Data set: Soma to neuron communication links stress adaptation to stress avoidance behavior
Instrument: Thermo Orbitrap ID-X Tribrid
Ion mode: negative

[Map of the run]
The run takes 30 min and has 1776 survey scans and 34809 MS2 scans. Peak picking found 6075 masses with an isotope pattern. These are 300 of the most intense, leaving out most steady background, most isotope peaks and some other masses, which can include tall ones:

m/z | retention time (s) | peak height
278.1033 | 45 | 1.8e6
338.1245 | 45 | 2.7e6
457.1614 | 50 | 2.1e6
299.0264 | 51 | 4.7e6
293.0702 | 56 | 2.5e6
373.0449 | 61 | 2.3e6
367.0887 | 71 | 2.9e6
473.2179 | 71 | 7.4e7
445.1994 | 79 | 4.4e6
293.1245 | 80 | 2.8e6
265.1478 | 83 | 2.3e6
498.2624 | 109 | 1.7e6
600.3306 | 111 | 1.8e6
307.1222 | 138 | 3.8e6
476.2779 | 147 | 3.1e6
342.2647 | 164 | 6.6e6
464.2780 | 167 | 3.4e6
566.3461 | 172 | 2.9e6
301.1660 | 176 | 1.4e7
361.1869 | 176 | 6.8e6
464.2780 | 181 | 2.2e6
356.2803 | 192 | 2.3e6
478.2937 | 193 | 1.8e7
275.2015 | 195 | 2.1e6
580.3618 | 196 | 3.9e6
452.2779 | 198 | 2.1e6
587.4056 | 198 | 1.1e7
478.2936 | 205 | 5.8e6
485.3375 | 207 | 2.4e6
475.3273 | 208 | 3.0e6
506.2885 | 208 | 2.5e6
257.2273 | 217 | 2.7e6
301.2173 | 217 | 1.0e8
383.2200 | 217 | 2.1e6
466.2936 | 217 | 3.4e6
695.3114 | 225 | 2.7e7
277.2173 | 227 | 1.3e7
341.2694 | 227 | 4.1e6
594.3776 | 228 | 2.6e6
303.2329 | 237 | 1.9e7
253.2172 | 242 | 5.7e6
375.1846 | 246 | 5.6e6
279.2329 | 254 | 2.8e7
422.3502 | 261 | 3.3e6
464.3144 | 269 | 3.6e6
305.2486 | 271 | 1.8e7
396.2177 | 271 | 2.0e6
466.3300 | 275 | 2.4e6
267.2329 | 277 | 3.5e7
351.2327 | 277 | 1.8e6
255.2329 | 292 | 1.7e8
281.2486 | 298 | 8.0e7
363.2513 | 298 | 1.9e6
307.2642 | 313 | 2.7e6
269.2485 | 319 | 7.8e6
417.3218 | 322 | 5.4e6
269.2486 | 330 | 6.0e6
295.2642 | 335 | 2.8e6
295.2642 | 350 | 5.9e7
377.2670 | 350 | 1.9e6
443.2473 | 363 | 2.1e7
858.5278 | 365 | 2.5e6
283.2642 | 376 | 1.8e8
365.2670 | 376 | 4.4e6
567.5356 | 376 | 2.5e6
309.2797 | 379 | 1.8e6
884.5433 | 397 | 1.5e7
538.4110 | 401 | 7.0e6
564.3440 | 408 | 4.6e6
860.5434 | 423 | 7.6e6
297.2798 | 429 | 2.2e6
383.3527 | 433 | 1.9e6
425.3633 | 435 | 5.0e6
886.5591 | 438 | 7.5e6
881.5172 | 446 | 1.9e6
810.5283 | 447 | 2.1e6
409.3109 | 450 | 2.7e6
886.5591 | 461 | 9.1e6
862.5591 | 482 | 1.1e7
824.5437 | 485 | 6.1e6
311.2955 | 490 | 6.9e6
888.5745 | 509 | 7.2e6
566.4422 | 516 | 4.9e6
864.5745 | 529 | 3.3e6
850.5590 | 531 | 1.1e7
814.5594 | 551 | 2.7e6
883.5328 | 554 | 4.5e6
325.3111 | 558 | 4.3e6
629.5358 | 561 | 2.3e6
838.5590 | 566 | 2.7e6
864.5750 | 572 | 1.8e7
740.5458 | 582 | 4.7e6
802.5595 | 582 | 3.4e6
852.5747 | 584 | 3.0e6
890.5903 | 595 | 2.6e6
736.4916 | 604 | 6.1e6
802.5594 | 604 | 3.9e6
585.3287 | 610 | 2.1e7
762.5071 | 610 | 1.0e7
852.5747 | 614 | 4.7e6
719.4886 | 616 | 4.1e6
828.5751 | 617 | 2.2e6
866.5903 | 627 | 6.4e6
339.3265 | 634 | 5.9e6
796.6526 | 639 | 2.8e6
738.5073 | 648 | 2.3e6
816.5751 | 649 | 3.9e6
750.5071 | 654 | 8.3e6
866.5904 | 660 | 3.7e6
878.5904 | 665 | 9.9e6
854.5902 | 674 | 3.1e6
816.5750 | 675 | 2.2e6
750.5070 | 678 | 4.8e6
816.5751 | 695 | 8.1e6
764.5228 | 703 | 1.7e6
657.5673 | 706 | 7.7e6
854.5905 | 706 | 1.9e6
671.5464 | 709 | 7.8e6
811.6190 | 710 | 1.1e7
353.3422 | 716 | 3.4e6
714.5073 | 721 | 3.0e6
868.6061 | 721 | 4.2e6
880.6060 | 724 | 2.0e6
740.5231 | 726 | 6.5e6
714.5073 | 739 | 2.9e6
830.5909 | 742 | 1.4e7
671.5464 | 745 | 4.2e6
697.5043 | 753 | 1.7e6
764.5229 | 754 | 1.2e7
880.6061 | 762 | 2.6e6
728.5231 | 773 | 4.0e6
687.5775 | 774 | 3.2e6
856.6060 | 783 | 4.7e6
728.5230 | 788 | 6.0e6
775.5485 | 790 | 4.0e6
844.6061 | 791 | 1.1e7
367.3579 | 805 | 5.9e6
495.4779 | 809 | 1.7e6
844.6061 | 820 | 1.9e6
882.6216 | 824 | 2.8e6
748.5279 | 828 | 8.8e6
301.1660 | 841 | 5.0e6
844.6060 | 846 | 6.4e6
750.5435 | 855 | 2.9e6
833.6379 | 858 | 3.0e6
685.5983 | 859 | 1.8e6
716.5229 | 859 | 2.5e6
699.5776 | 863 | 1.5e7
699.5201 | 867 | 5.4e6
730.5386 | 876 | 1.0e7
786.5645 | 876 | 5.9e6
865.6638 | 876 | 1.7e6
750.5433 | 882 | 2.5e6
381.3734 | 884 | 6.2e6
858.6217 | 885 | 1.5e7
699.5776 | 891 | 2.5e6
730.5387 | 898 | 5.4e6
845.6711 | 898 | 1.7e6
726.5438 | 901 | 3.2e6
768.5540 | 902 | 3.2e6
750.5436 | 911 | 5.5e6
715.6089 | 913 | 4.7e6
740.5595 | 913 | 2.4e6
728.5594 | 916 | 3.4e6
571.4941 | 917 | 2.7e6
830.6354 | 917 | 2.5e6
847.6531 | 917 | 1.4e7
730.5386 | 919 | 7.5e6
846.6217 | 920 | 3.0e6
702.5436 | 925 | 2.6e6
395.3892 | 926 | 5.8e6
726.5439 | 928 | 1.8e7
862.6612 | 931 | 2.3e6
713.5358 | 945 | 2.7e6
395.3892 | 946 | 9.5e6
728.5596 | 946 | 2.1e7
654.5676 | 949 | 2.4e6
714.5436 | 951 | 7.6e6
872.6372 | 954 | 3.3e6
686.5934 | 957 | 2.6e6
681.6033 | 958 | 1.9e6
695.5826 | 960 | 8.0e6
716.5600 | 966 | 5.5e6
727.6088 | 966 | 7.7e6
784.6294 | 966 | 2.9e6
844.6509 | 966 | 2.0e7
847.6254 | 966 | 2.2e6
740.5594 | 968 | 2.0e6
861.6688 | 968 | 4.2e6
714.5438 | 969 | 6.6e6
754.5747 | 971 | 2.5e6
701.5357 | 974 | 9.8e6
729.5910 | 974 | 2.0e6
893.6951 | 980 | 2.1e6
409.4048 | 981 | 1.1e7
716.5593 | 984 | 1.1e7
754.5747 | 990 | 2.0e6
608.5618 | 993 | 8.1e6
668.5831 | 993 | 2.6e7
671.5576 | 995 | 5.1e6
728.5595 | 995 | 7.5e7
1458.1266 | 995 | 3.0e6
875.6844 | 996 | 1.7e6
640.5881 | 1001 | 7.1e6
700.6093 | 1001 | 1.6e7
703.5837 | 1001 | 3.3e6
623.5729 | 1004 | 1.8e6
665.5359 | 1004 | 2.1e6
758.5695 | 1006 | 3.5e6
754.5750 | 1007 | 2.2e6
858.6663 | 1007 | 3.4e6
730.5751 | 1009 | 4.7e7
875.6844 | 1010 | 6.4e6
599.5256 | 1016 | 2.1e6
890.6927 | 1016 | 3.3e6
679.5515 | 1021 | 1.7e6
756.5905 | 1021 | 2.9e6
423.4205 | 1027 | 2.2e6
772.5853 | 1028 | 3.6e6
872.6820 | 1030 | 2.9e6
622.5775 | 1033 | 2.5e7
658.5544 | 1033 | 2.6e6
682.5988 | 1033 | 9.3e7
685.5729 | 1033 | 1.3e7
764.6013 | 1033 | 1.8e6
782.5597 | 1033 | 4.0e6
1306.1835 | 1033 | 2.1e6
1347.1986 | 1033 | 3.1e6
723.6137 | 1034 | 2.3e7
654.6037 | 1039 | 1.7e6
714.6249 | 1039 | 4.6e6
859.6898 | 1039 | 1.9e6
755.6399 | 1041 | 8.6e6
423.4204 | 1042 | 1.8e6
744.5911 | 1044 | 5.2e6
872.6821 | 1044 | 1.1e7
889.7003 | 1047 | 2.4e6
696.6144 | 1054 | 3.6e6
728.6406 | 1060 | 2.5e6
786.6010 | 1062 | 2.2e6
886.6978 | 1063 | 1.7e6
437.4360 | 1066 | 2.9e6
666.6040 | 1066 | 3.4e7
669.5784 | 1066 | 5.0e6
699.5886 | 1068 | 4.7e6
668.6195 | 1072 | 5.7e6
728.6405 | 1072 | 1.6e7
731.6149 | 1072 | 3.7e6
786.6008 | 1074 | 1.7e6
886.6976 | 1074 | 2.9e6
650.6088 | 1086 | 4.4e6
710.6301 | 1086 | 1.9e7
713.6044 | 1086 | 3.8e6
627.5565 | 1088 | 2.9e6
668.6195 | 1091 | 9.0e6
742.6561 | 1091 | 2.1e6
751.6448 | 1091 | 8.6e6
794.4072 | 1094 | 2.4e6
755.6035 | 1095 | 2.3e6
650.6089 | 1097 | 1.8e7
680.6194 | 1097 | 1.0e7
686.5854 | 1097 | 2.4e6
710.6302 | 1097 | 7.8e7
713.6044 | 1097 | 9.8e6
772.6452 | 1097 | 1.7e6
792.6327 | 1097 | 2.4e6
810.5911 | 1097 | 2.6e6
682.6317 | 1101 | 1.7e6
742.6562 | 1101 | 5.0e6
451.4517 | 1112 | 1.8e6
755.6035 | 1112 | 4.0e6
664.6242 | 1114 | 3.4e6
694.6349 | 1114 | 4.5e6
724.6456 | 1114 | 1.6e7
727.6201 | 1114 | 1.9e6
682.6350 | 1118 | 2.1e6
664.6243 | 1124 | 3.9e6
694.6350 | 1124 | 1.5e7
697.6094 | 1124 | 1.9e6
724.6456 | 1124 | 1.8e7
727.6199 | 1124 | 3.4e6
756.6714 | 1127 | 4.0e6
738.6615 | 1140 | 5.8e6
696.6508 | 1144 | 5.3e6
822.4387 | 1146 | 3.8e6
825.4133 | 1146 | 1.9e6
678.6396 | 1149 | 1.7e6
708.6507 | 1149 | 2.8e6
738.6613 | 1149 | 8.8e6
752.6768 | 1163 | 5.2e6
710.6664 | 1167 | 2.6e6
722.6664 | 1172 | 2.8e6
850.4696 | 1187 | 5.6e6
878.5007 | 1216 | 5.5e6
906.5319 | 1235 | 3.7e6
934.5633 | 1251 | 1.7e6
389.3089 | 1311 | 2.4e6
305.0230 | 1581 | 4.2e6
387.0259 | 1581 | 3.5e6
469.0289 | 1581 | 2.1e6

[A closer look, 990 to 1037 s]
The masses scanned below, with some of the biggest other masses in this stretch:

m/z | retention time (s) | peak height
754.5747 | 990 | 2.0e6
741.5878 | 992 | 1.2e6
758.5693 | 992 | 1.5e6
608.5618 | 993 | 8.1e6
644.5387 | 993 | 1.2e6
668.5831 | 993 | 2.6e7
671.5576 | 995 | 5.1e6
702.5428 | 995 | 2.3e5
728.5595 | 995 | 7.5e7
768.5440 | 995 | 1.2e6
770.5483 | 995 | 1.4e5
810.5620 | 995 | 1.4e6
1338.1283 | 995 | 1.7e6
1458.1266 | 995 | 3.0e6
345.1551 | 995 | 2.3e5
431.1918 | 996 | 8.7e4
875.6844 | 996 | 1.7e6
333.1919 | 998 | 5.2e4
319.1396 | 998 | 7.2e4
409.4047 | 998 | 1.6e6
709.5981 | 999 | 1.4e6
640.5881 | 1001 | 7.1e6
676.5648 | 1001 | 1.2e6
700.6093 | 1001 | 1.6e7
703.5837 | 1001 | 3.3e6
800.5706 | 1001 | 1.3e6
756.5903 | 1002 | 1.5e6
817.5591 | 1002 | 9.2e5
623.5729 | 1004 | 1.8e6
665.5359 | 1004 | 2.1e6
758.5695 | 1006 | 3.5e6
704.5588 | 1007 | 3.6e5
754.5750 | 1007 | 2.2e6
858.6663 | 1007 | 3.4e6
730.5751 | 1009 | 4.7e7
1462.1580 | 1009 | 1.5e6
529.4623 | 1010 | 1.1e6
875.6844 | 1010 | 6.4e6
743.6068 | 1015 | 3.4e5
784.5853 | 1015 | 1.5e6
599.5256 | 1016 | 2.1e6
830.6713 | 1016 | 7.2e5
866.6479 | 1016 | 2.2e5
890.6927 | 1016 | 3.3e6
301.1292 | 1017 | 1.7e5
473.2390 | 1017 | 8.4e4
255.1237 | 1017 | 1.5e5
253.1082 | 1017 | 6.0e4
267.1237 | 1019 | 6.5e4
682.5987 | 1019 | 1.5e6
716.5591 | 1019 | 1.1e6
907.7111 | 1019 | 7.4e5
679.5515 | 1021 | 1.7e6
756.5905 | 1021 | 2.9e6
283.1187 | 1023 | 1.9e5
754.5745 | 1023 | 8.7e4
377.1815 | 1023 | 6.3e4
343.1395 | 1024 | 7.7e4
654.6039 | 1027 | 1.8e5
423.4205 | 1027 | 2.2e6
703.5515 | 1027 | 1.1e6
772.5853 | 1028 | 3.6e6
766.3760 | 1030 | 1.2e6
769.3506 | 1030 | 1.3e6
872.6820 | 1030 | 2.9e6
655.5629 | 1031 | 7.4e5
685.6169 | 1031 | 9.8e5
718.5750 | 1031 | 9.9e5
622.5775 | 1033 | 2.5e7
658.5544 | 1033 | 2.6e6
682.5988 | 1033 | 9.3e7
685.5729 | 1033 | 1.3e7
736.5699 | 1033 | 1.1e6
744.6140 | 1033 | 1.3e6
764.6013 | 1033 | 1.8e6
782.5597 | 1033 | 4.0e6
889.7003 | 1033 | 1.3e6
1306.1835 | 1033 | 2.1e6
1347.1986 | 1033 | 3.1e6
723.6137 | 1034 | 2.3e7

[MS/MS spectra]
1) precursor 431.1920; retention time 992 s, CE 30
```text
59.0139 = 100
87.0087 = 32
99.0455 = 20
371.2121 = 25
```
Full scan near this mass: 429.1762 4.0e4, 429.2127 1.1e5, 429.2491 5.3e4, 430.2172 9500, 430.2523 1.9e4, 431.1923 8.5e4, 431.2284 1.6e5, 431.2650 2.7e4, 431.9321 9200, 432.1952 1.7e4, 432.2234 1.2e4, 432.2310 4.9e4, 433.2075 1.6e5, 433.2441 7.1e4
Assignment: Composition C20H31O10-; not identified further. (p = 0.93)

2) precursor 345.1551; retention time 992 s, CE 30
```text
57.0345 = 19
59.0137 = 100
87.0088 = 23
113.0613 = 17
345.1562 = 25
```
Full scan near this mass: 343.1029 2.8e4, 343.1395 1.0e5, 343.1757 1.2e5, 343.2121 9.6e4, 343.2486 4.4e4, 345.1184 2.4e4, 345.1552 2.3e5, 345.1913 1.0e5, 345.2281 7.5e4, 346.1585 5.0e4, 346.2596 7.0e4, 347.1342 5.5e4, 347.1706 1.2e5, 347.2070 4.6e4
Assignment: Assigned ions: 87.0088 C3H3O3-, 59.0137 C2H3O2-, 57.0345 C3H5O-. Composition C16H25O8-; not identified further. (p = 0.97)

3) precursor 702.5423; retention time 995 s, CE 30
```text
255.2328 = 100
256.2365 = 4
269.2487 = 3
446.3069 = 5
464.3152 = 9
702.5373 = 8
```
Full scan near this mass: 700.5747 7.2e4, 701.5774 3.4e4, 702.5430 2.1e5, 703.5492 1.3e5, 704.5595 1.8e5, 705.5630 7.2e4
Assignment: Fragment formulas: 464.3152 C23H47NO6P-, 255.2328 C16H31O2-. C39H77NO7P-; most likely C39H78NO7P as [M-H]-. No structure assigned. (p = 0.98) Class: Glycerophospholipids.

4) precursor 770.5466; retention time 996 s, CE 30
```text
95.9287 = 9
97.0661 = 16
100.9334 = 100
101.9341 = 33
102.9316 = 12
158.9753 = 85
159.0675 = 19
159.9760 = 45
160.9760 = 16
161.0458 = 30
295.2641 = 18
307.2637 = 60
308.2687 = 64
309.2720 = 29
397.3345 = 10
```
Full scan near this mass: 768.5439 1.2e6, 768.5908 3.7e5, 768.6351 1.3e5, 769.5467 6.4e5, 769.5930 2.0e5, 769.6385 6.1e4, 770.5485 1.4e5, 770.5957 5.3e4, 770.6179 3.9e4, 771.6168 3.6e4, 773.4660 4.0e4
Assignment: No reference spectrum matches. No formula scored well.

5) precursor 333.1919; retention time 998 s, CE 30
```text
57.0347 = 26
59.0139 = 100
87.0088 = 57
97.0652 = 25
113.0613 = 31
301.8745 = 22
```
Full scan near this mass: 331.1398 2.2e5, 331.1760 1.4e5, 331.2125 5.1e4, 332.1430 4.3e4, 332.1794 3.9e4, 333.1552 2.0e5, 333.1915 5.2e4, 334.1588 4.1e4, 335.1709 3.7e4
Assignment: Tentative composition C16H29O7-. This ion alone may not settle the call. (p = 0.90) The spectrum may be mixed.

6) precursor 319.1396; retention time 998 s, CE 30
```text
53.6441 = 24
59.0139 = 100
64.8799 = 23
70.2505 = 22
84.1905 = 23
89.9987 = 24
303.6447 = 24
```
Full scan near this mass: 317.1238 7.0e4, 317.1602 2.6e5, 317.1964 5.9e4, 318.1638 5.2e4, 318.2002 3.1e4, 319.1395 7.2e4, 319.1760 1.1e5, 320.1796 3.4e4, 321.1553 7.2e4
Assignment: Composition C14H23O8-; not identified further. This ion alone may not settle the call. Some main peaks are unassigned, so the spectrum may be mixed. The spectrum may be mixed.

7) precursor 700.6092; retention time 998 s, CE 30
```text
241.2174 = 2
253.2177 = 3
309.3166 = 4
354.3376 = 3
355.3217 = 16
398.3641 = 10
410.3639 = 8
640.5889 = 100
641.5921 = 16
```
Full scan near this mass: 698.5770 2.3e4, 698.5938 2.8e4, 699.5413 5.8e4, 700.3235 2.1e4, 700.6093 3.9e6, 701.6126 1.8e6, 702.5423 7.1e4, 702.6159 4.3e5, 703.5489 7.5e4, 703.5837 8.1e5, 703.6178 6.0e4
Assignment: [M+CH3COO]- of Cer 39:0;O4, C39H79NO5. (p = 0.96)

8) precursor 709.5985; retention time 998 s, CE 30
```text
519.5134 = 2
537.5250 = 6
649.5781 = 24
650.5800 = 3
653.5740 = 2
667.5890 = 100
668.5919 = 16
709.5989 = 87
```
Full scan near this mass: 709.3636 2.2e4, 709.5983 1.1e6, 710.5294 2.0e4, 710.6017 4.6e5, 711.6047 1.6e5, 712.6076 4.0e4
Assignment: Fragments: 667.5890 C41H79O6-, 649.5781 C41H77O5-, 537.5250 C35H69O3-. Composition C43H81O7-; not identified further. (p = 0.98)

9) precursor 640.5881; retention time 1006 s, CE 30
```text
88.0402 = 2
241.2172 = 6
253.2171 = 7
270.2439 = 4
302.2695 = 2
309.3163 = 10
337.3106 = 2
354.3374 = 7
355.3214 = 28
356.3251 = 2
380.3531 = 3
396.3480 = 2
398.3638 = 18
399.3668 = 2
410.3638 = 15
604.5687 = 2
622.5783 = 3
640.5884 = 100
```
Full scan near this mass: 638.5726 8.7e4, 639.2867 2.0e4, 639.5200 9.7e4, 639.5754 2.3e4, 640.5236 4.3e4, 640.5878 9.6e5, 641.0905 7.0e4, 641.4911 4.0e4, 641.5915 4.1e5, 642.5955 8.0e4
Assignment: Elutes with scan 7, and the two masses fit one molecule, C39H79NO5, as [M+CH3COO]- there and [M-H]- here. So this ion is probably C39H78NO5-.

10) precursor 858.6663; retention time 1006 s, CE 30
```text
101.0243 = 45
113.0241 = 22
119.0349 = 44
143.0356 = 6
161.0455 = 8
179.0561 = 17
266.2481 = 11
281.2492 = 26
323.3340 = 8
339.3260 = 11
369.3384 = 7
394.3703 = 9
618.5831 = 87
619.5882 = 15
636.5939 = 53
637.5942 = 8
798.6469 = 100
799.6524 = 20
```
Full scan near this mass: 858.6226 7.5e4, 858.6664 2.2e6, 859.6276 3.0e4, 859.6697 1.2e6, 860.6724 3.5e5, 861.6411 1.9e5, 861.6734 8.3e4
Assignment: Assigned ions: 798.6469 C46H88NO9-, 636.5939 C40H78NO4-, 618.5831 C40H76NO3-. C48H92NO11-; most likely C46H89NO9 as [M+CH3COO]-. No structure assigned. (p = 0.99) Class: Fatty Acyls.

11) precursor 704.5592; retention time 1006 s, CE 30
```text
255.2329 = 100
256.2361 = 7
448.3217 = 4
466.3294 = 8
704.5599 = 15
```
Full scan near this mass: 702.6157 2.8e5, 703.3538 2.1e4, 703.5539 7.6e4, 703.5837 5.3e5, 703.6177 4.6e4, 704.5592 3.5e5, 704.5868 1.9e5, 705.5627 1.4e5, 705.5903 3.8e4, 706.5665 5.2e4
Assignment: Composition C39H79NO7P-; not identified further. (p = 0.98) Class: Glycerophospholipids.

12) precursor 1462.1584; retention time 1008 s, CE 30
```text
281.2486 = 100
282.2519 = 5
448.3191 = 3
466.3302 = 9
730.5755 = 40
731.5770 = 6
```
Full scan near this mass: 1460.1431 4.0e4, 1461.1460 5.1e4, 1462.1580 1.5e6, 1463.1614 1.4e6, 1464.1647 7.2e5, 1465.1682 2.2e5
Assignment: Composition C82H163N2O14P2-; not identified further. (p = 0.98) Class: Glycerophospholipids. This ion alone may not settle the call.

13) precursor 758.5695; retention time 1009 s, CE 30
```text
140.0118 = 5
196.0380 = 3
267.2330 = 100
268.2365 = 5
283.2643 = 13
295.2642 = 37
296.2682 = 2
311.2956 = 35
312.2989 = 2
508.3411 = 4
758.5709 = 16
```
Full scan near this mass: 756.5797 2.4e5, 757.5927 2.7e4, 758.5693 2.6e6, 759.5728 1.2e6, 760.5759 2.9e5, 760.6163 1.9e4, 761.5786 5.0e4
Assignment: Fragments are those of a phosphatidylethanolamine. Mass fits PE 37:1, C42H82NO8P, as [M-H]-.

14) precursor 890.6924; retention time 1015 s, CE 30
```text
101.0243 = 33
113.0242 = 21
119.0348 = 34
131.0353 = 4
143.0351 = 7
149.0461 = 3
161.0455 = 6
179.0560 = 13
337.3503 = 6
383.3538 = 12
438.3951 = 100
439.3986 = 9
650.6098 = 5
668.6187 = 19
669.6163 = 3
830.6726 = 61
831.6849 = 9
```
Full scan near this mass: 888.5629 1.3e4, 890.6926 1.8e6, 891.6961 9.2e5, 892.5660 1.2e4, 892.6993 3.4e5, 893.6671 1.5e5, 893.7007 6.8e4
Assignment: C49H96NO12-; most likely C47H93NO10 as [M+CH3COO]-. No structure assigned. (p = 0.98)

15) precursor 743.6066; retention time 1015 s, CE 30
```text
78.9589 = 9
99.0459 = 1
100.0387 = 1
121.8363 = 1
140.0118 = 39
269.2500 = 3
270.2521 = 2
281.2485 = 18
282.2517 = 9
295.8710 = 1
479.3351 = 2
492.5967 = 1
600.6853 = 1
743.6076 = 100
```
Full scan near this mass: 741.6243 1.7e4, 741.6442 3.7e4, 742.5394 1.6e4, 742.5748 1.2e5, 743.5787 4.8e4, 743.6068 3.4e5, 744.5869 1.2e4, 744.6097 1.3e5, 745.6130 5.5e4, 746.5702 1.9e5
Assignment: C42H84N2O6P-; most likely C42H85N2O6P as [M-H]-. No structure assigned. (p = 0.95)

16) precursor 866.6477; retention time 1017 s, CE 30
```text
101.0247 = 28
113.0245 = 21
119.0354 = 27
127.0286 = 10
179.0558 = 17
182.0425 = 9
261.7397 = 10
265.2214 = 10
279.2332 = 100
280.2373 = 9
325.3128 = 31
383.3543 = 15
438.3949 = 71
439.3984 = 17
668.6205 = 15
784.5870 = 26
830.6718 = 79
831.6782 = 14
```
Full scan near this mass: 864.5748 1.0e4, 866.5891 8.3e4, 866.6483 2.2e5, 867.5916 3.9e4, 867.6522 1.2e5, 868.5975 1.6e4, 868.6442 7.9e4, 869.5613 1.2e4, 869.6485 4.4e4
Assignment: Elutes with scan 14, and together they fit one molecule, C47H93NO10, as [M+CH3COO]- there and [M+Cl]- here. [M+Cl]- of HexCer 41:0;O4, C47H93NO10. (p = 0.90)

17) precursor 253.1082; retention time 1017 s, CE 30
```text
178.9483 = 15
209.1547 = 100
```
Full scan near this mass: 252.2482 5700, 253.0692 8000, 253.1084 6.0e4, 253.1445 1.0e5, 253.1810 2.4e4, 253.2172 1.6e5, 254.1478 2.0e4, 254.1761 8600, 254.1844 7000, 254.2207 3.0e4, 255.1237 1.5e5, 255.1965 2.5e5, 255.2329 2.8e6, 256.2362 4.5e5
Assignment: Tentative composition C13H17O5-. This ion alone may not settle the call. The spectrum may be mixed.

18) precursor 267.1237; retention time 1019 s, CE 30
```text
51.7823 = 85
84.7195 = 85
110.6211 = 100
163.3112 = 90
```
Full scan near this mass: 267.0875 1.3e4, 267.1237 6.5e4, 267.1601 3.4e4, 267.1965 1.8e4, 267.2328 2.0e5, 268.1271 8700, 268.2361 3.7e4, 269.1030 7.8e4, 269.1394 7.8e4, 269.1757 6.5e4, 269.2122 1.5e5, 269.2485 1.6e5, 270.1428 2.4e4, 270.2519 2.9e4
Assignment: Tentative composition C14H19O5-. This ion alone may not settle the call. The spectrum may be mixed.

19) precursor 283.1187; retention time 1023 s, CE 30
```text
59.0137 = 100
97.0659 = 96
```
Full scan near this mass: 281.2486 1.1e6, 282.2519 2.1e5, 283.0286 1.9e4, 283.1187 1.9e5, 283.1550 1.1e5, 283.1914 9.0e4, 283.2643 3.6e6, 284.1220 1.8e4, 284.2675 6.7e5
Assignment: Composition C14H19O6-; not identified further. This scan alone may not settle the call. (p = 0.92) The spectrum may be mixed.

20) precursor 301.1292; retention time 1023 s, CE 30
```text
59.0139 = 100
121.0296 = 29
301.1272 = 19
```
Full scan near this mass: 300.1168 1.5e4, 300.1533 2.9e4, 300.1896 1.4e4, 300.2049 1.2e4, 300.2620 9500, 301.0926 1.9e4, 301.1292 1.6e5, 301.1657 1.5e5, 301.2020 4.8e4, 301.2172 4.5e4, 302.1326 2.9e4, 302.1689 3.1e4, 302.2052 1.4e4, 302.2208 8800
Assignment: Tentative composition C14H21O7-. This scan alone may not settle the call. (p = 0.83) The spectrum may be mixed.

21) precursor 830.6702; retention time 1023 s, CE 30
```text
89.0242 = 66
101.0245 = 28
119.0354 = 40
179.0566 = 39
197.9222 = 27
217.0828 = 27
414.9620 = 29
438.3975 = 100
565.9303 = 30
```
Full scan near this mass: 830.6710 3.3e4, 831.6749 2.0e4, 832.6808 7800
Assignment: Appears at about the same time as scan 16, and together they fit one molecule, C47H93NO10, as [M+Cl]- there and [M-H]- here. So this ion is probably C47H92NO10-.

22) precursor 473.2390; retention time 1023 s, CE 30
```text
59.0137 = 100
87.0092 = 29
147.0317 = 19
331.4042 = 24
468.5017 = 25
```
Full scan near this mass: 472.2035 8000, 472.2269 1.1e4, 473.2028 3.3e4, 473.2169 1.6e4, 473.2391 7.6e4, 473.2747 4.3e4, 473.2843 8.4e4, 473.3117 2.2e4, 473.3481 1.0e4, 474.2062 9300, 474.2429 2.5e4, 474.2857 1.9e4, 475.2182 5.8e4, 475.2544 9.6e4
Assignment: Tentative composition C23H37O10-. This ion alone may not settle the call. (p = 0.75) The spectrum may be mixed.

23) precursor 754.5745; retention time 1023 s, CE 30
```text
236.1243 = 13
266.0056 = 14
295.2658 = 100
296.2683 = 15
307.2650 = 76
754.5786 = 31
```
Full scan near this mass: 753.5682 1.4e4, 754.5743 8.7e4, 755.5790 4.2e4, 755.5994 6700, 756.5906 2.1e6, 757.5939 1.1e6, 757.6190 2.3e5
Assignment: Tentative composition C43H81NO7P-. This ion alone may not settle the call.

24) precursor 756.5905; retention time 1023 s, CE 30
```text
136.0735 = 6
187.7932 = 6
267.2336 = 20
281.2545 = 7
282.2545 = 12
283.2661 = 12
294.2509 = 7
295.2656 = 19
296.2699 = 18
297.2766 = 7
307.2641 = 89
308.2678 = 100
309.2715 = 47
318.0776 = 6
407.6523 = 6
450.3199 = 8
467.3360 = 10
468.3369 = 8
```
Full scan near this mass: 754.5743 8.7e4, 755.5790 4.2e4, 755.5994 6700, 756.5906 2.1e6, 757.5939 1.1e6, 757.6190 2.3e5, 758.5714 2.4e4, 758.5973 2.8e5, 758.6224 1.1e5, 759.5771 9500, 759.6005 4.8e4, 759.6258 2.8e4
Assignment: Composition C43H83NO7P-; not identified further.

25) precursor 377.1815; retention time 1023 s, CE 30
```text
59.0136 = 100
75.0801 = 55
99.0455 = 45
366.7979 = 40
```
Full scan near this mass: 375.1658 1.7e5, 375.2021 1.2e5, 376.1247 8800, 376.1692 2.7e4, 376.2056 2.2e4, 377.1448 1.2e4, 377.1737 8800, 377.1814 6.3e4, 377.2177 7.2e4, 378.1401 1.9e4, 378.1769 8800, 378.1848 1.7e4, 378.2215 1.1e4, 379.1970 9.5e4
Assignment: Tentative composition C17H29O9-. This scan alone may not settle the call. (p = 0.84) The spectrum may be mixed.

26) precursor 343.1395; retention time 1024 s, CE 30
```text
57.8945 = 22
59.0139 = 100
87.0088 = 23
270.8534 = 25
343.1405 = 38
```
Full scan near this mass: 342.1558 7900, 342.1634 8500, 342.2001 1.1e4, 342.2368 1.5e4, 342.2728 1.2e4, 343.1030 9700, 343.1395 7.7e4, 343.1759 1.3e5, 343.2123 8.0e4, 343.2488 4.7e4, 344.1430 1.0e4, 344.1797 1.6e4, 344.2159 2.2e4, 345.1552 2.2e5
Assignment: Tentative composition C16H23O8-. (p = 0.84) The spectrum may be mixed.

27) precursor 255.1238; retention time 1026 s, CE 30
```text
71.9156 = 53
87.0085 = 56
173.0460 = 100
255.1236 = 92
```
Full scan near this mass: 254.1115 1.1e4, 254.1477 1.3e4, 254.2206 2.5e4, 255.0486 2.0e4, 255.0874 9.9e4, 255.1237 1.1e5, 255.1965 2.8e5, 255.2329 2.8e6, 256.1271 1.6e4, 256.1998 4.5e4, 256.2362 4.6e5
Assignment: Tentative composition C13H19O5-. This scan alone may not settle the call. (p = 0.78) The spectrum may be mixed.

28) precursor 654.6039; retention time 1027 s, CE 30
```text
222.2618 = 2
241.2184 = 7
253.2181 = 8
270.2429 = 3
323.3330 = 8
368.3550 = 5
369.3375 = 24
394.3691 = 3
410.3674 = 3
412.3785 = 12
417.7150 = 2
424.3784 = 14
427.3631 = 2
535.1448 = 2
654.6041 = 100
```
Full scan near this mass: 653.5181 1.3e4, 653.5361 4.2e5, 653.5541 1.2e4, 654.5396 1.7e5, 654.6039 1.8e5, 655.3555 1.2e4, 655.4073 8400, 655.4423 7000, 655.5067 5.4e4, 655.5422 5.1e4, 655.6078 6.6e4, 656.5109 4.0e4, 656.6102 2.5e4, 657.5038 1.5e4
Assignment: Fragment formulas: 424.3784 C26H50NO3-, 369.3375 C23H45O3-. C40H80NO5-; most likely C40H81NO5 as [M-H]-. No structure assigned. (p = 0.98)

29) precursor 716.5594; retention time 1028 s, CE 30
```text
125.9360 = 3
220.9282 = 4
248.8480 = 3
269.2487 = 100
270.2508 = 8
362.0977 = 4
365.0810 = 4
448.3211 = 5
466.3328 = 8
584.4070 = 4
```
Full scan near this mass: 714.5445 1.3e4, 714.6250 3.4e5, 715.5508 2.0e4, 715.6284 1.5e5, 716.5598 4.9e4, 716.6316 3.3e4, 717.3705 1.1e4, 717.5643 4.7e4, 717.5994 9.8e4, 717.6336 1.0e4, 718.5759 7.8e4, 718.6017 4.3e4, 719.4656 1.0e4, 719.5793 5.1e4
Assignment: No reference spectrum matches. Ranked ion formulas (unconfirmed): C47H74NO4-, score 0.13.

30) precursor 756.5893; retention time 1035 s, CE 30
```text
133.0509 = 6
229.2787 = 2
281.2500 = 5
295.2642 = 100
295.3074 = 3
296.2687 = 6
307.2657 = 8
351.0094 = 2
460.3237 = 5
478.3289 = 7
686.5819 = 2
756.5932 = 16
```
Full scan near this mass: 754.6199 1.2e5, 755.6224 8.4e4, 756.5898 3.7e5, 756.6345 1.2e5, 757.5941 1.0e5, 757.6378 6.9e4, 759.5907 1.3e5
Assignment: C43H83NO7P-; most likely C43H84NO7P as [M-H]-. No structure assigned. (p = 0.97)

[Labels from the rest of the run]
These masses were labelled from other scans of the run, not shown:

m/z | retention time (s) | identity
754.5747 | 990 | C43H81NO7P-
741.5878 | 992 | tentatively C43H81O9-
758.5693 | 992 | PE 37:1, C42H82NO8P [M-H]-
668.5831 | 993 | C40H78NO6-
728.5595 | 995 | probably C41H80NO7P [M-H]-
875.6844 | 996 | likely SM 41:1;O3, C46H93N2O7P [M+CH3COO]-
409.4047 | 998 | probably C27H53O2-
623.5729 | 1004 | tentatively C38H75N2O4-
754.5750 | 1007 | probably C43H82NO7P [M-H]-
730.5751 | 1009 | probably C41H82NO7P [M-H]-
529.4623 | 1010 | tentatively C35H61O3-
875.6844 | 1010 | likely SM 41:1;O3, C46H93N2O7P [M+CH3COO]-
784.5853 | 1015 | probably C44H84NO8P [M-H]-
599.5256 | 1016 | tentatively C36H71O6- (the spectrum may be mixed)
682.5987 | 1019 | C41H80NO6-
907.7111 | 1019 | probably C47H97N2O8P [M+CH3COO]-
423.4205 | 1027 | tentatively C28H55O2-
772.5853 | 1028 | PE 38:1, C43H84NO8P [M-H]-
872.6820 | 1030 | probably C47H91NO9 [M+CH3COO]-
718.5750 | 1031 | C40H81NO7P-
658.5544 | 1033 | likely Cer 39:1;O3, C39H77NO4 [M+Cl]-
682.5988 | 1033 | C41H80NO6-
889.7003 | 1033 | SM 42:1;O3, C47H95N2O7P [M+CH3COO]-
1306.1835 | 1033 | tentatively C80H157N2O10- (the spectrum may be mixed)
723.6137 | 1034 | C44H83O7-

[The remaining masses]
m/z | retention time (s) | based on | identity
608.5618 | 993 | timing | probably [M-H]- of the molecule that gives 668.5831 (C38H75NO4)
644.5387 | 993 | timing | probably [M+Cl]- of the molecule that gives 668.5831 (C38H75NO4)
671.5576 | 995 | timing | probably [M+NO3]- of the molecule that gives 668.5831 (C38H75NO4)
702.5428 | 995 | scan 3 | probably C39H78NO7P [M-H]-
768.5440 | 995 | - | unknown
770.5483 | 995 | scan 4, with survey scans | probably an isotope peak of 768.5440
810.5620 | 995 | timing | probably [M-H+CH3COONa]- of the molecule that gives 728.5595 (C41H80NO7P)
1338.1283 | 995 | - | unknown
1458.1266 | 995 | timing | probably [2M-H]- of the molecule that gives 728.5595 (C41H80NO7P)
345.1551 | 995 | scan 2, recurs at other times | C16H25O8- (perhaps background, or a peak's tail)
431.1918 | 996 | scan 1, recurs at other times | C20H31O10- (perhaps background, or a peak's tail)
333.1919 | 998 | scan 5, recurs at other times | tentatively C16H29O7- (the spectrum may be mixed) (perhaps background, or a peak's tail)
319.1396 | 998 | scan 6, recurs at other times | probably C14H23O8- (the spectrum may be mixed) (perhaps background, or a peak's tail)
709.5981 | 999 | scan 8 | C43H81O7-
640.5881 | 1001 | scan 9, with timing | probably [M-H]- of the molecule that gives 700.6093 (Cer 39:0;O4)
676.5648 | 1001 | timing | probably [M+Cl]- of the molecule that gives 700.6093 (Cer 39:0;O4)
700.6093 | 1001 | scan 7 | Cer 39:0;O4, C39H79NO5 [M+CH3COO]-
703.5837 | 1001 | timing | probably [M+NO3]- of the molecule that gives 700.6093 (Cer 39:0;O4)
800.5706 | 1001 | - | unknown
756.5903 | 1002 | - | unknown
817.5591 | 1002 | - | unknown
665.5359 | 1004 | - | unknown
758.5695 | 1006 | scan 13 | PE 37:1, C42H82NO8P [M-H]-
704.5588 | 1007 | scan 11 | C39H79NO7P-
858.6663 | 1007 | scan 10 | probably C46H89NO9 [M+CH3COO]-
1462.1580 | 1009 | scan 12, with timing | probably [2M-H]- of the molecule that gives 730.5751 (C41H82NO7P)
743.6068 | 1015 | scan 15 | probably C42H85N2O6P [M-H]-
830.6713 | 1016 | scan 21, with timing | probably [M-H]- of the molecule that gives 866.6479 (HexCer 41:0;O4)
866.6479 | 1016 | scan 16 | HexCer 41:0;O4, C47H93NO10 [M+Cl]-
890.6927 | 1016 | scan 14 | probably C47H93NO10 [M+CH3COO]-
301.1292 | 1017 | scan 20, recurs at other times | tentatively C14H21O7- (the spectrum may be mixed) (perhaps background, or a peak's tail)
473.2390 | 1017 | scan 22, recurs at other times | tentatively C23H37O10- (the spectrum may be mixed) (perhaps background, or a peak's tail)
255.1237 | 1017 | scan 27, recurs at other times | tentatively C13H19O5- (the spectrum may be mixed) (perhaps background, or a peak's tail)
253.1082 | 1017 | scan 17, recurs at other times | tentatively C13H17O5- (the spectrum may be mixed) (perhaps background, or a peak's tail)
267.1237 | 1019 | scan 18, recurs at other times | tentatively C14H19O5- (the spectrum may be mixed) (perhaps background, or a peak's tail)
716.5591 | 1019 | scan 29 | unknown
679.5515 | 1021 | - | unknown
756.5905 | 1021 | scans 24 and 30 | probably C43H84NO7P [M-H]-
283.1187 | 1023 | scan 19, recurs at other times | probably C14H19O6- (the spectrum may be mixed) (perhaps background, or a peak's tail)
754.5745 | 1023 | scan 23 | tentatively C43H81NO7P-
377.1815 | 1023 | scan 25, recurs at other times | tentatively C17H29O9- (the spectrum may be mixed) (perhaps background, or a peak's tail)
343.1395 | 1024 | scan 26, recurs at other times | tentatively C16H23O8- (the spectrum may be mixed) (perhaps background, or a peak's tail)
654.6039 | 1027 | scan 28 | probably C40H81NO5 [M-H]-
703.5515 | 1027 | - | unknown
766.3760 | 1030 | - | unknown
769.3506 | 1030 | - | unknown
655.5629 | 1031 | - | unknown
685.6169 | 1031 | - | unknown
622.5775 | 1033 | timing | probably [M-H]- of the molecule that gives 658.5544 (likely Cer 39:1;O3)
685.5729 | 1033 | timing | probably [M+NO3]- of the molecule that gives 658.5544 (likely Cer 39:1;O3)
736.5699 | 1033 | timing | probably [M+CF3COO]- of the molecule that gives 658.5544 (likely Cer 39:1;O3)
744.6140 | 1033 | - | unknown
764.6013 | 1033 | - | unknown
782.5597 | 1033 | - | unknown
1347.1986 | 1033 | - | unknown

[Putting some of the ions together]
- At 993 s, 4 masses probably come from one molecule, C38H75NO4: 668.5831 [M+CH3COO]-, 608.5618 [M-H]-, 644.5387 [M+Cl]- and 671.5576 [M+NO3]-.
- At 995 s, 3 masses probably come from one molecule, C41H80NO7P: 728.5595 [M-H]-, 810.5620 [M-H+CH3COONa]- and 1458.1266 [2M-H]-.
- At 1001 s, 4 masses probably come from one molecule, Cer 39:0;O4 (C39H79NO5): 700.6093 [M+CH3COO]-, 640.5881 [M-H]-, 676.5648 [M+Cl]- and 703.5837 [M+NO3]-.
- At 1009 s, 2 masses probably come from one molecule, C41H82NO7P: 730.5751 [M-H]- and 1462.1580 [2M-H]-.
- At 1016 s, 2 masses probably come from one molecule, HexCer 41:0;O4 (C47H93NO10): 866.6479 [M+Cl]- and 830.6713 [M-H]-.
- At 1033 s, 4 masses probably come from one molecule, likely Cer 39:1;O3 (C39H77NO4): 658.5544 [M+Cl]-, 622.5775 [M-H]-, 685.5729 [M+NO3]- and 736.5699 [M+CF3COO]-.